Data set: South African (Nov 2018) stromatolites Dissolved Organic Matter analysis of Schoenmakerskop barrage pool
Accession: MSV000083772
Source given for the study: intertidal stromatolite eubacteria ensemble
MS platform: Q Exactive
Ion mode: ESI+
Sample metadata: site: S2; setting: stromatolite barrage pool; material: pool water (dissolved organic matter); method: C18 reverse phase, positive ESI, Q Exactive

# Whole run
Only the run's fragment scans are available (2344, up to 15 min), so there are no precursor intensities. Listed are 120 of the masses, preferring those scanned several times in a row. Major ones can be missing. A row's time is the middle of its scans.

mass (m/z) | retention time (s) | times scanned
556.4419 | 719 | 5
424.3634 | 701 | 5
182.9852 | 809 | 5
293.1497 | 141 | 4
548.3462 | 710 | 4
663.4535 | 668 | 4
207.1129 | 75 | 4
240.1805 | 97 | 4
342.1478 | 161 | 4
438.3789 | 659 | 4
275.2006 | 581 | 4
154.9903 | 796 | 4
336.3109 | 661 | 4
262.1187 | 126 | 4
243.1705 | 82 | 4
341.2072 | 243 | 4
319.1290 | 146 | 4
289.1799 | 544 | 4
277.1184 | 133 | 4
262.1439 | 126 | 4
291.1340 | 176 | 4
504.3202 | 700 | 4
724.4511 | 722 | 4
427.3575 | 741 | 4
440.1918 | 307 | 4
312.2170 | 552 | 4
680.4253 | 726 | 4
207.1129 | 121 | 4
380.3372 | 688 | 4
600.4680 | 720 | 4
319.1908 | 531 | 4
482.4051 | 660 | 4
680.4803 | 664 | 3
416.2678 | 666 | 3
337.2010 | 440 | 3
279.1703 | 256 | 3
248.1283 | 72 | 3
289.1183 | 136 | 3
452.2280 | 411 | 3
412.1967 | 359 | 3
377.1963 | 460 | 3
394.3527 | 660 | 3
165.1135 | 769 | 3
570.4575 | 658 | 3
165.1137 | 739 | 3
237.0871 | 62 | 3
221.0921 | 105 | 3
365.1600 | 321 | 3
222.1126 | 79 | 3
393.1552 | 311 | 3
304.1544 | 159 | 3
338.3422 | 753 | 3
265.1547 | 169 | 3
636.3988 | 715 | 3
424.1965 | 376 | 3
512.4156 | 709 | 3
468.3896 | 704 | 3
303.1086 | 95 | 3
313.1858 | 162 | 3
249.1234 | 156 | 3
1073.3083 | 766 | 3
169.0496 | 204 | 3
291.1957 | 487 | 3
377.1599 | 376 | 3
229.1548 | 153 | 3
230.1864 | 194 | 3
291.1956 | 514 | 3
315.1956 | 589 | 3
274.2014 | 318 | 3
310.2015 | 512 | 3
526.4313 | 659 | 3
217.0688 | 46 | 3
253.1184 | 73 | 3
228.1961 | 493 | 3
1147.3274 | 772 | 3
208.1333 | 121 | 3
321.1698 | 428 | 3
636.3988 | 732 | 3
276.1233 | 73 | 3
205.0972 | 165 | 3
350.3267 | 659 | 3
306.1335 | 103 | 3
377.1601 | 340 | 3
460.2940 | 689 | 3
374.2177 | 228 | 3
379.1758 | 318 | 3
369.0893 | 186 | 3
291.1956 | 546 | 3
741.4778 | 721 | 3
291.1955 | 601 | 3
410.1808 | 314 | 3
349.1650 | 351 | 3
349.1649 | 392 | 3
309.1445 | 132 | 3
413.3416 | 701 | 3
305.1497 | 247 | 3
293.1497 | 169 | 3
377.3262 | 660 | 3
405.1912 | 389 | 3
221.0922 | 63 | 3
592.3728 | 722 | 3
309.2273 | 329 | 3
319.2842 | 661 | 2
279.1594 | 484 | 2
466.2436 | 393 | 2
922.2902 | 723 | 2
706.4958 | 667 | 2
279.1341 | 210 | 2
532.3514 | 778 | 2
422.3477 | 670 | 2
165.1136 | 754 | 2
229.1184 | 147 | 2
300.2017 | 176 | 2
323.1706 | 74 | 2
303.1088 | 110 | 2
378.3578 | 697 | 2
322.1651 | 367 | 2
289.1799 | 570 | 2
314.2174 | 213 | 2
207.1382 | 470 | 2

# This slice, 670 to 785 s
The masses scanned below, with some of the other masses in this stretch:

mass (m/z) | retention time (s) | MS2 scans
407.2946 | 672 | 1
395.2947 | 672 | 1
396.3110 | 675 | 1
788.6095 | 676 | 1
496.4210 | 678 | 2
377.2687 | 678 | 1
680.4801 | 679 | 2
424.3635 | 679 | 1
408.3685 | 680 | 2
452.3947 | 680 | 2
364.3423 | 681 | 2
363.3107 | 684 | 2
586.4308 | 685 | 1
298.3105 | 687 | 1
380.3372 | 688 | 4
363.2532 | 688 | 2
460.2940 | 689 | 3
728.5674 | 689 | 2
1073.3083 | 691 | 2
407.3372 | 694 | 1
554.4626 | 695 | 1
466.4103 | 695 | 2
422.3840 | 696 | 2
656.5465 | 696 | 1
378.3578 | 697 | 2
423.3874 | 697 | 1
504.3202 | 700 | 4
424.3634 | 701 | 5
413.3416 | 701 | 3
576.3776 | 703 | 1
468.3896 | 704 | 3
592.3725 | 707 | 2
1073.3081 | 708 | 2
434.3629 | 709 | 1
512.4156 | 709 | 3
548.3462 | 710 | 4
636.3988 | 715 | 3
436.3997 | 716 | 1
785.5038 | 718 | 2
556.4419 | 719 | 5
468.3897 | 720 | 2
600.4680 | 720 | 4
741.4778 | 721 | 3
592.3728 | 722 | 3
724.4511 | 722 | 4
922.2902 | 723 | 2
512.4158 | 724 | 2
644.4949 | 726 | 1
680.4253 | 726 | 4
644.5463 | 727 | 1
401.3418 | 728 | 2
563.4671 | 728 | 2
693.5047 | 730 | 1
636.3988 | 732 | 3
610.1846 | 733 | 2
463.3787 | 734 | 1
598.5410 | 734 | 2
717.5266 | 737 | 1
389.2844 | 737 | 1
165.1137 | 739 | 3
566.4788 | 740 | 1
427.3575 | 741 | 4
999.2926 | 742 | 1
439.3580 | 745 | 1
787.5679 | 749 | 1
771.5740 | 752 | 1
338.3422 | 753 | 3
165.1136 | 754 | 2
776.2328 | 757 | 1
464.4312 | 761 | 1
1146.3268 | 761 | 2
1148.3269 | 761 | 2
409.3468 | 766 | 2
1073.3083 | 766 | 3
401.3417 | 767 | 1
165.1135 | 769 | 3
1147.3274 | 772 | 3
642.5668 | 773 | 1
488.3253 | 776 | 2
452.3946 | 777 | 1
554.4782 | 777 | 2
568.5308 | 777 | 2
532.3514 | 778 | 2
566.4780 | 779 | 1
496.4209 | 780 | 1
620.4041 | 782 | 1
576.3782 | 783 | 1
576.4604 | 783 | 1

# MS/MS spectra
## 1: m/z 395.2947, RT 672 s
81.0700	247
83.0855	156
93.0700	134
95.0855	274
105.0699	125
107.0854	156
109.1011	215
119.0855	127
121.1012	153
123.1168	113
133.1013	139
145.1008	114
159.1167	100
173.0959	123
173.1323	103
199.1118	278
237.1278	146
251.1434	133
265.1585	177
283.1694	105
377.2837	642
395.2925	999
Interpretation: Ion formula C27H39O2+; adduct and structure open. Likely class: Steroids and steroid derivatives.
Ranked candidates for C27H42O4 [M+H-2H2O]+:
  3beta,5alpha,9alpha-trihydroxycholesta-7,14-dien-6-one, CC(C)CCCC(C)C1CC=C2C3=CC(=O)C4(O)CC(O)CCC4(C)C3(O)CCC21C, p=0.12
  CC(C)CCCC(C)C1CCC2(O)C3=CC(=O)C4(O)CC(O)CCC4(C)C3=CCC12C (in silico), p=0.05
  none of these, p=0.83

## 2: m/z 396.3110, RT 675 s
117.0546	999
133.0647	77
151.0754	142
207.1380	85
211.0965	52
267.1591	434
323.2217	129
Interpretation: Ion formula C23H42NO4+; adduct and structure open.

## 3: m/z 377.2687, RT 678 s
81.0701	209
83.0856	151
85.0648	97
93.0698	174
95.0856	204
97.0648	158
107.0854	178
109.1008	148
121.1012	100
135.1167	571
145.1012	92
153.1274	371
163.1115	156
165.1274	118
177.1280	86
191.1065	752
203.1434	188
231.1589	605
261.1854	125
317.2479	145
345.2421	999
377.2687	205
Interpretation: Ion formula C23H37O4+; adduct and structure open.

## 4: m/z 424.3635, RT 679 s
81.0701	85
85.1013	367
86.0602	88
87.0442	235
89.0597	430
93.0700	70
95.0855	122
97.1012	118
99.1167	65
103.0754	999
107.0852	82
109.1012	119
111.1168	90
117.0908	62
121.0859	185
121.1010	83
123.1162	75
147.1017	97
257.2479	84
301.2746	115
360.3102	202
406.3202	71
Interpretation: Ion formula C22H50NO6+; adduct and structure open.

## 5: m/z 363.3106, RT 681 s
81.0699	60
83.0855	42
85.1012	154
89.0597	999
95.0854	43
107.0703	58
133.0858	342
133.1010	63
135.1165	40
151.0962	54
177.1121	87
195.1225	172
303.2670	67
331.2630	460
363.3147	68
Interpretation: [M+H]+ of C20H42O5; a weak lead is 3,6,9,12-Tetraoxatetracosan-1-ol, CCCCCCCCCCCCOCCOCCOCCOCCO or something close to it.

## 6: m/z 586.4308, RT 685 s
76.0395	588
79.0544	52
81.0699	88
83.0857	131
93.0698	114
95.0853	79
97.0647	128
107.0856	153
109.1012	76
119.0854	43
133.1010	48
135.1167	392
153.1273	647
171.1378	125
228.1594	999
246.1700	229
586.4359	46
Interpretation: Ion formula C32H60NO8+; adduct and structure open.

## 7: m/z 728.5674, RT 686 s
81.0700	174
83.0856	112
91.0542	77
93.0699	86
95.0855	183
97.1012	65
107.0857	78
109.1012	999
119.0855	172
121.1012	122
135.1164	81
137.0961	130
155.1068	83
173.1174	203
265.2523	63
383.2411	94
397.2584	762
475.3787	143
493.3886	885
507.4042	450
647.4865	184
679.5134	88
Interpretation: Likely formula C41H74O9 ([M+NH4]+, ion C41H78NO9+).

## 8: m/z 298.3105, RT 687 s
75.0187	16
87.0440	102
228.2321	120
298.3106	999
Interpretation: Likely formula C19H39NO ([M+H]+, ion C19H40NO+).

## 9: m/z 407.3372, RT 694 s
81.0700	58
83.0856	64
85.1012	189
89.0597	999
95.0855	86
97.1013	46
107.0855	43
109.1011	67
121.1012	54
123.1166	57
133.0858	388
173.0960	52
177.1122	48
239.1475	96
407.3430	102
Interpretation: [M+H]+ of C22H46O6; a weak lead is Laureth-5, CCCCCCCCCCCCOCCOCCOCCOCCOCCO or something close to it.

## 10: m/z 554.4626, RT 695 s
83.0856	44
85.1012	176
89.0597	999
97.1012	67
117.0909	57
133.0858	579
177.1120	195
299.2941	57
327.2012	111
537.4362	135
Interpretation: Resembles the [M+NH4]+ spectrum of Polidocanol (CCCCCCCCCCCCOCCOCCOCCOCCOCCOCCOCCOCCOCCO, m/z 600.4681); the precursor differs by -CH2O2. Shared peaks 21, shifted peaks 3. Formula C29H60O8, [M+NH4]+. The link is tentative.

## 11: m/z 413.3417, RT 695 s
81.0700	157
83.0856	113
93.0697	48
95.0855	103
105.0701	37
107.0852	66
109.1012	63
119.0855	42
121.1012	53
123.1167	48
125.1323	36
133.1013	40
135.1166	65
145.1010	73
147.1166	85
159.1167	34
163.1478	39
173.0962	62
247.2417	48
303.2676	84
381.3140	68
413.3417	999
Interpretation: Ion formula C28H45O2+; adduct and structure open.
Ranked candidates for C28H44O2 [M+H]+:
  1alpha-hydroxyvitamin D2, C=C1C(=CC=C2CCCC3(C)C2CCC3C(C)C=CC(C)C(C)C)CC(O)CC1O, p=0.08
  campest-4-en-3,6-dione, CC(C)C(C)CCC(C)C1CCC2C3CC(=O)C4=CC(=O)CCC4(C)C3CCC12C, p=0.04
  none of these, p=0.88

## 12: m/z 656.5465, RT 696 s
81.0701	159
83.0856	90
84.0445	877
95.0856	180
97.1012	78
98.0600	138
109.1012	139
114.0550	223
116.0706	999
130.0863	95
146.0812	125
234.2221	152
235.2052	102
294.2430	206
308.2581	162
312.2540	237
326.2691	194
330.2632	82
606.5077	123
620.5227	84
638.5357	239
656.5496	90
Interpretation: Likely formula C38H73NO7 ([M+H]+, ion C38H74NO7+).

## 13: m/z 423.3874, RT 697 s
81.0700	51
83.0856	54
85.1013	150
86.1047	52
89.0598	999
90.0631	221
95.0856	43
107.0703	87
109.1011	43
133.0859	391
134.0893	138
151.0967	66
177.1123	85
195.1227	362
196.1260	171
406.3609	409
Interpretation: Neutral losses: NH3 to 406.3609. Likely formula C23H48O5 ([M+NH4]+, ion C23H52NO5+). The selected precursor is its M+1 isotope peak.

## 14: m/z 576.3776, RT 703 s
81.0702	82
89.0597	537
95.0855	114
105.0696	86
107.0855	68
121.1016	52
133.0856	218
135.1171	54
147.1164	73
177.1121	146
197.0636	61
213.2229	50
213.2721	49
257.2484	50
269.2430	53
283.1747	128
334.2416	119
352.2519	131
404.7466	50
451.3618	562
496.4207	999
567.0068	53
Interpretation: Neutral losses: SO3 to 496.4207. Low-mass fragments fit 133.0856 C6H13O3+, 105.0696 C8H9+, 95.0855 C7H11+, 89.0597 C4H9O2+, 81.0702 C6H9+.

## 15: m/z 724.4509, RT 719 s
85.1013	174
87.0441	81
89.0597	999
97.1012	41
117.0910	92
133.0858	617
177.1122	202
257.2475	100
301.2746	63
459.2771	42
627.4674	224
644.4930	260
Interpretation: Neutral losses: SO3 to 644.4930. [M+NH4]+ of C32H66O14S; a weak lead is CCCCCCCCCCCCOCCOCCOCCOCCOCCOCCOCCOCCOCCOCCOS(=O)(=O)O or something close to it.

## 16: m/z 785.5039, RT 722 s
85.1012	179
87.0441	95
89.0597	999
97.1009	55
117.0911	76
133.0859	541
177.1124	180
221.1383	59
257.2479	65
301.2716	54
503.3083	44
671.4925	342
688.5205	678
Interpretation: Best ion formula, uncertain: C34H77N2O15S+. This ion alone may not settle the call.

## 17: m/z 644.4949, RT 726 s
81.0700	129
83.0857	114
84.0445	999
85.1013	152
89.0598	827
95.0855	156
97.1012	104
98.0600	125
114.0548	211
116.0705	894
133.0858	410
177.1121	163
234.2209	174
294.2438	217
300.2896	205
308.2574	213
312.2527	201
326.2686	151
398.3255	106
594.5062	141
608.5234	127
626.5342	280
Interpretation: Best ion formula, uncertain: C32H70NO11+.

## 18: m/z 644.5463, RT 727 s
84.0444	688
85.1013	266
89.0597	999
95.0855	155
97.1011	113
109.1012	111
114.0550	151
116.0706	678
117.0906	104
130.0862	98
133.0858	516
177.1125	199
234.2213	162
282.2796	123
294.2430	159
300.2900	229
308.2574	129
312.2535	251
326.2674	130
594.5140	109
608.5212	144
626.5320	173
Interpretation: Best ion formula, uncertain: C37H74NO7+.

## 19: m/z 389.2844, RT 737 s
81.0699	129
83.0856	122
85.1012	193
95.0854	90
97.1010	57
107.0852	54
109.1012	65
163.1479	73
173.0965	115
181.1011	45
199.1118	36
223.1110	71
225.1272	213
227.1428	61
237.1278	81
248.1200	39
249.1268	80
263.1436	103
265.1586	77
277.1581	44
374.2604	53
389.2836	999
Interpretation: Best ion formula, uncertain: C28H37O+. This ion alone may not settle the call.

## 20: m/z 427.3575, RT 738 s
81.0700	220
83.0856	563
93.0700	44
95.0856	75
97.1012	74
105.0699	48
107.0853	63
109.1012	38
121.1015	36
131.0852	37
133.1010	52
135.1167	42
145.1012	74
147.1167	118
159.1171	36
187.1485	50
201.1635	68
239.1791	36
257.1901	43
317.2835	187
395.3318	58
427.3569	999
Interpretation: Ion formula C29H47O2+; adduct and structure open.

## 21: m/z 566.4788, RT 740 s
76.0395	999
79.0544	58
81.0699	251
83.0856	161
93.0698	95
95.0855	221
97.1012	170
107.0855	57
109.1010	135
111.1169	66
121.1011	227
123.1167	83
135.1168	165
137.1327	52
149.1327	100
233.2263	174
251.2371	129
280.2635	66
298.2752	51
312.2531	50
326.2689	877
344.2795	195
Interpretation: Likely formula C34H63NO5 ([M+H]+, ion C34H64NO5+).
Ranked candidates for C34H63NO5 [M+H]+:
  CC(C)CCCCCCCC=CCCC(=O)OC(CCCCCCCCCCCC(C)C)CC(=O)NCC(=O)O, p=0.19
  CCCCCC=CCCCCCCCC(=O)OC(CCCCCCCC)CCCCCCCC(=O)NCC(=O)O, p=0.06
  none of these, p=0.75

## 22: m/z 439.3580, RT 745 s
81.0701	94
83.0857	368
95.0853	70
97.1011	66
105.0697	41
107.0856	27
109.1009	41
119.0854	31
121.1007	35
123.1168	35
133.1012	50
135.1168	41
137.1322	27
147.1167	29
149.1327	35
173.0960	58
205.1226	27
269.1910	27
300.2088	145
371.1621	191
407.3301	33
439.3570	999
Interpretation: Best ion formula, uncertain: C30H47O2+.

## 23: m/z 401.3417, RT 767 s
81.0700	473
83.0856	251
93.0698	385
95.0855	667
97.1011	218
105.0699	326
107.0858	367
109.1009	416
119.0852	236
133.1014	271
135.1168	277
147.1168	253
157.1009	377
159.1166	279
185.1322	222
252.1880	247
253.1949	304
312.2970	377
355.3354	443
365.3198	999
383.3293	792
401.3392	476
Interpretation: Ion formula C27H45O2+; adduct and structure open. Likely class: Steroids and steroid derivatives.
Ranked candidates for C27H44O2 [M+H]+:
  alfacalcidol, C=C1C(=CC=C2CCCC3(C)C2CCC3C(C)CCCC(C)C)CC(O)CC1O, p=0.26
  CC(C)CCCC(C)C1CCC2C3C(C=O)=C4CC(O)CCC4(C)C3CCC12C, p=0.09
  7-Dehydrocholesterol 5,6-oxide, CC(C)CCCC(C)C1CCC2C3=CC4OC45CC(O)CCC5(C)C3CCC21C, p=0.07
  CC(C)CCCC(C)C1CCC2C3C(=O)C4OC45CCCCC5(C)C3CCC12C, p=0.07
  CC(C)CCCC(C)C1CCC2C3CC=C4CC(O)C5OC5C4(C)C3CCC12C, p=0.06
  none of these, p=0.45

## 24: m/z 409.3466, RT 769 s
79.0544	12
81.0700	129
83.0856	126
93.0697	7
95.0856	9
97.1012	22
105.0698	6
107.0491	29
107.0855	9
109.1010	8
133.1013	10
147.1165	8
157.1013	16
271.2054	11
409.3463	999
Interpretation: Ion formula C29H45O+; adduct and structure open.

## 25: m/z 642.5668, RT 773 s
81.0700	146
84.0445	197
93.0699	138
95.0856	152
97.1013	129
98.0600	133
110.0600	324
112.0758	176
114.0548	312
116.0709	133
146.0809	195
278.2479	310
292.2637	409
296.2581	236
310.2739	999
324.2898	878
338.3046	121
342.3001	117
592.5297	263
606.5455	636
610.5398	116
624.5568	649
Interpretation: Likely formula C38H75NO6 ([M+H]+, ion C38H76NO6+).

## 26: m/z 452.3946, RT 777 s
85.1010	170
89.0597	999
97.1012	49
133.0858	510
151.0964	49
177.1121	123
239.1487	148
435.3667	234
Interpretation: Neutral losses: NH3 to 435.3667. [M+NH4]+ of C24H50O6; a weak lead is CCCCCCCCCCCCCCOCCOCCOCCOCCOCCO or something close to it.
Ranked candidates for C24H50O6 [M+NH4]+:
  CCCCCCCCCCCCCCOCCOCCOCCOCCOCCO, p=0.33
  none of these, p=0.67

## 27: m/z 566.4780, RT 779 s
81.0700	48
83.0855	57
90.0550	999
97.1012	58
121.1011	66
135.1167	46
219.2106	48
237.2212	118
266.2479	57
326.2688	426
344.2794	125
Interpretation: Ion formula C34H64NO5+; adduct and structure open. Likely class: Carboxylic acids and derivatives.

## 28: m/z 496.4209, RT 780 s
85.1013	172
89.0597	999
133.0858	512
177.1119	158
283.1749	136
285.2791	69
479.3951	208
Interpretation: Neutral losses: NH3 to 479.3951. [M+NH4]+ of C26H54O7; a weak lead is 3,6,9,12,15,18-Hexaoxadotriacontan-1-ol, CCCCCCCCCCCCCCOCCOCCOCCOCCOCCOCCO or something close to it. Likely class: Organooxygen compounds.

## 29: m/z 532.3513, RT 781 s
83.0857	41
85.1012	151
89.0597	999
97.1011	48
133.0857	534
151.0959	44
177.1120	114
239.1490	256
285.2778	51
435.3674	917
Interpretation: [M+NH4]+ of C24H50O9S; a weak lead is CCCCCCCCCCCCCCOCCOCCOCCOCCOCCOS(=O)(=O)O or something close to it.

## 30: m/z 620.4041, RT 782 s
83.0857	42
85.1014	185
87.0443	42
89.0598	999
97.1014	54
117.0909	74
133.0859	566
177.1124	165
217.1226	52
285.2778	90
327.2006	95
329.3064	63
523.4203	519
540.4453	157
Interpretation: [M+NH4]+ of C28H58O11S; probably CCCCCCCCCCCCCCOCCOCCOCCOCCOCCOCCOCCOS(=O)(=O)O or a near isomer.

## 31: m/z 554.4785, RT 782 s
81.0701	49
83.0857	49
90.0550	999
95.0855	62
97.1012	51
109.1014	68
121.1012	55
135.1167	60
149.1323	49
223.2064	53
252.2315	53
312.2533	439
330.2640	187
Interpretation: Ion formula C33H64NO5+; adduct and structure open.

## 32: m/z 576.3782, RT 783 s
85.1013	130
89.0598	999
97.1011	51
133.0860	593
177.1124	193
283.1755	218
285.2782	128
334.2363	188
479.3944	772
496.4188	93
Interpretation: [M+NH4]+ of C26H54O10S; a weak lead is CCCCCCCCCCCCCCOCCOCCOCCOCCOCCOCCOS(=O)(=O)O or something close to it. Likely class: Organic sulfuric acids and derivatives.

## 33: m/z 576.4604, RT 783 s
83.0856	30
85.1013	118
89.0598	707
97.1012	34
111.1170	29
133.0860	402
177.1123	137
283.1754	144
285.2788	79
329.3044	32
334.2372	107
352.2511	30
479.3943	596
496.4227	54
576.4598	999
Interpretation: Likely formula C33H63NO5 ([M+Na]+, ion C33H63NNaO5+). This ion alone may not settle the call.

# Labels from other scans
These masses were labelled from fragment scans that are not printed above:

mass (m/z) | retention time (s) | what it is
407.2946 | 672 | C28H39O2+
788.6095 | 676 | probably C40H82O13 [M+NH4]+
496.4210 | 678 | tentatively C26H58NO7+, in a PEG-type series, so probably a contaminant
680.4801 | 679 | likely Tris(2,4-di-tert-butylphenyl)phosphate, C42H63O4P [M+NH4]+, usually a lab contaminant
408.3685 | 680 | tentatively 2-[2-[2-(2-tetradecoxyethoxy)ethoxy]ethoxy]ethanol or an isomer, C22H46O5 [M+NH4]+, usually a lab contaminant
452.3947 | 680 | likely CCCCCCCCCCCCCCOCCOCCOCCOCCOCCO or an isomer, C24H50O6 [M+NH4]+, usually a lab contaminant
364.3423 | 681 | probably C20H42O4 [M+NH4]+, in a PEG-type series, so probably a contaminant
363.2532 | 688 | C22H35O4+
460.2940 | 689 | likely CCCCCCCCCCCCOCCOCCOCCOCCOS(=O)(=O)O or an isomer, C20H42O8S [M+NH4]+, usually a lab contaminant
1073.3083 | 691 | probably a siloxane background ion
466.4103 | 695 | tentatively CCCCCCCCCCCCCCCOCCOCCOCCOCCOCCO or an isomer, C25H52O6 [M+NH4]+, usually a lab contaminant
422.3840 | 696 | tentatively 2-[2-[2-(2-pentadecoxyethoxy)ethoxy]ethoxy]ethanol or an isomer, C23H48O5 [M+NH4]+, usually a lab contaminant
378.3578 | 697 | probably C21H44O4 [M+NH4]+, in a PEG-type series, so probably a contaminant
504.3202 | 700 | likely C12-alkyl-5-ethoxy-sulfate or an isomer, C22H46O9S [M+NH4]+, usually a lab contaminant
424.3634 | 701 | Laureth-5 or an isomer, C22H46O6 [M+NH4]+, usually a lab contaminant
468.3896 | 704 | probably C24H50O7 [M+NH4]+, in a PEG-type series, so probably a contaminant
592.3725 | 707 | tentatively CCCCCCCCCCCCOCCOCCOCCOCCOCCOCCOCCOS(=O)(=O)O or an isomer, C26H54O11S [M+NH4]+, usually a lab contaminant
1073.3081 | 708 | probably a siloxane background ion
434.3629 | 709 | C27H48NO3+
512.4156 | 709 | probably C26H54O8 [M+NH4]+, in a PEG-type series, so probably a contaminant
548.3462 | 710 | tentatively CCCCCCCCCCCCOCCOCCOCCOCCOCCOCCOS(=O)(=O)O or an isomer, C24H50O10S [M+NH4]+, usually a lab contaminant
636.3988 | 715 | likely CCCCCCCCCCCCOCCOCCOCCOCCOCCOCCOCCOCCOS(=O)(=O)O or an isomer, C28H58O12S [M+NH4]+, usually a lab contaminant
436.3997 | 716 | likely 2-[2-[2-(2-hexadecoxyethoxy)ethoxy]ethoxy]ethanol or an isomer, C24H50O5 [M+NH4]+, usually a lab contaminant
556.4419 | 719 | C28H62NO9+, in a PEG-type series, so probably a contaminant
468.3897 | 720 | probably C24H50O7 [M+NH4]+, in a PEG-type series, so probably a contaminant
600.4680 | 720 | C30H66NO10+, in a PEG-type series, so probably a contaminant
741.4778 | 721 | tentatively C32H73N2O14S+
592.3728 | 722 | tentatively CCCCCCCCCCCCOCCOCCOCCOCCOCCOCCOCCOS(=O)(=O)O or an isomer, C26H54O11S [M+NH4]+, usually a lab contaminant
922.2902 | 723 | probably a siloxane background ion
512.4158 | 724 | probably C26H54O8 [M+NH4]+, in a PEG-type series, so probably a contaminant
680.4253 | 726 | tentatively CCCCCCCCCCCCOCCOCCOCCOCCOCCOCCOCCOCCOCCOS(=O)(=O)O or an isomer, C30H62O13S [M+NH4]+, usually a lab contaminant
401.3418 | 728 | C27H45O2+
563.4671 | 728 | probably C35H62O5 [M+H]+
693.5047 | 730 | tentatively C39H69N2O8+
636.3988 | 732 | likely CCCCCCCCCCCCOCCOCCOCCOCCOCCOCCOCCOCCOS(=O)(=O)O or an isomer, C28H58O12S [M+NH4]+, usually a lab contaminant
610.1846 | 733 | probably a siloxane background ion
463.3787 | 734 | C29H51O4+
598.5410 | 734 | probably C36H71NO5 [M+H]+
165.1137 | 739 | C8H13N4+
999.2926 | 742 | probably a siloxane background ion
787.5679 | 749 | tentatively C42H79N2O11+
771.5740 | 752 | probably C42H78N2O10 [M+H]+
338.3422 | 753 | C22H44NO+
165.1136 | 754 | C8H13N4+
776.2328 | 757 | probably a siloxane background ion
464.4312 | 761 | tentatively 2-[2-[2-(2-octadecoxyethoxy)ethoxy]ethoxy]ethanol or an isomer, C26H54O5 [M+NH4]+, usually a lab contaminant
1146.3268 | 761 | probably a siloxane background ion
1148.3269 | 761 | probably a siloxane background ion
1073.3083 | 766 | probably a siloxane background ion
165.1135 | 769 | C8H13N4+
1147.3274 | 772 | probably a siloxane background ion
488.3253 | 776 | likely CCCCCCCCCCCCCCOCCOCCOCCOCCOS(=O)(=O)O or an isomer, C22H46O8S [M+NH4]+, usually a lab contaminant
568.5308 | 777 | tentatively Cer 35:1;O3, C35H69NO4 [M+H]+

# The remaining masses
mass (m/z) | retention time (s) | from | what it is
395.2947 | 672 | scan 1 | C27H39O2+
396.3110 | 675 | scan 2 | C23H42NO4+
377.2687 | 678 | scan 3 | C23H37O4+
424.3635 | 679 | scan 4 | C22H50NO6+, in a PEG-type series, so probably a contaminant
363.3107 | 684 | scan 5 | tentatively 3,6,9,12-Tetraoxatetracosan-1-ol or an isomer, C20H42O5 [M+H]+, usually a lab contaminant
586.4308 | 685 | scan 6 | C32H60NO8+
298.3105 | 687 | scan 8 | probably C19H39NO [M+H]+
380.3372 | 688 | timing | probably [M+NH4]+ of the molecule that gives 363.3107 (tentatively 3,6,9,12-Tetraoxatetracosan-1-ol or an isomer), usually a lab contaminant
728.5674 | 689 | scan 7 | probably C41H74O9 [M+NH4]+
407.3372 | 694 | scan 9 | tentatively Laureth-5 or an isomer, C22H46O6 [M+H]+, usually a lab contaminant
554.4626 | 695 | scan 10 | probably C29H60O8 [M+NH4]+, in a PEG-type series, so probably a contaminant
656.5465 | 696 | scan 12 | probably C38H73NO7 [M+H]+
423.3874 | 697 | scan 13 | perhaps an isotope peak of C23H52NO5+
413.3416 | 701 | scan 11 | C28H45O2+
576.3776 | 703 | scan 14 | unknown
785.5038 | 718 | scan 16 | tentatively C34H77N2O15S+
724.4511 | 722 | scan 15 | tentatively CCCCCCCCCCCCOCCOCCOCCOCCOCCOCCOCCOCCOCCOCCOS(=O)(=O)O or an isomer, C32H66O14S [M+NH4]+, usually a lab contaminant
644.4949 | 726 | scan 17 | tentatively C32H70NO11+, in a PEG-type series, so probably a contaminant
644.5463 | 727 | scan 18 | tentatively C37H74NO7+
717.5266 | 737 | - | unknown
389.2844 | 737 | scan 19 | tentatively C28H37O+
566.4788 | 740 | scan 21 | probably C34H63NO5 [M+H]+
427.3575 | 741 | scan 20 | C29H47O2+
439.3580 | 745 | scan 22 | tentatively C30H47O2+
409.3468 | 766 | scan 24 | C29H45O+
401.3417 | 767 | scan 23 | C27H45O2+
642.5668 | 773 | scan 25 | probably C38H75NO6 [M+H]+
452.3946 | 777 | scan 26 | tentatively CCCCCCCCCCCCCCOCCOCCOCCOCCOCCO or an isomer, C24H50O6 [M+NH4]+, usually a lab contaminant
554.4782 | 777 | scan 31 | C33H64NO5+
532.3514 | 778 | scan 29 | tentatively CCCCCCCCCCCCCCOCCOCCOCCOCCOCCOS(=O)(=O)O or an isomer, C24H50O9S [M+NH4]+, usually a lab contaminant
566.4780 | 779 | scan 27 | C34H64NO5+
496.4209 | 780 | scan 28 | tentatively 3,6,9,12,15,18-Hexaoxadotriacontan-1-ol or an isomer, C26H54O7 [M+NH4]+, usually a lab contaminant
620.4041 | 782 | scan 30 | likely CCCCCCCCCCCCCCOCCOCCOCCOCCOCCOCCOCCOS(=O)(=O)O or an isomer, C28H58O11S [M+NH4]+, usually a lab contaminant
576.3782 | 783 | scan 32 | tentatively CCCCCCCCCCCCCCOCCOCCOCCOCCOCCOCCOS(=O)(=O)O or an isomer, C26H54O10S [M+NH4]+, usually a lab contaminant
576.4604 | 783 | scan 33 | probably C33H63NO5 [M+Na]+

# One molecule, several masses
- At 684 s, 2 masses probably come from one molecule, tentatively 3,6,9,12-Tetraoxatetracosan-1-ol or an isomer (C20H42O5), usually a lab contaminant: 363.3107 [M+H]+ and 380.3372 [M+NH4]+.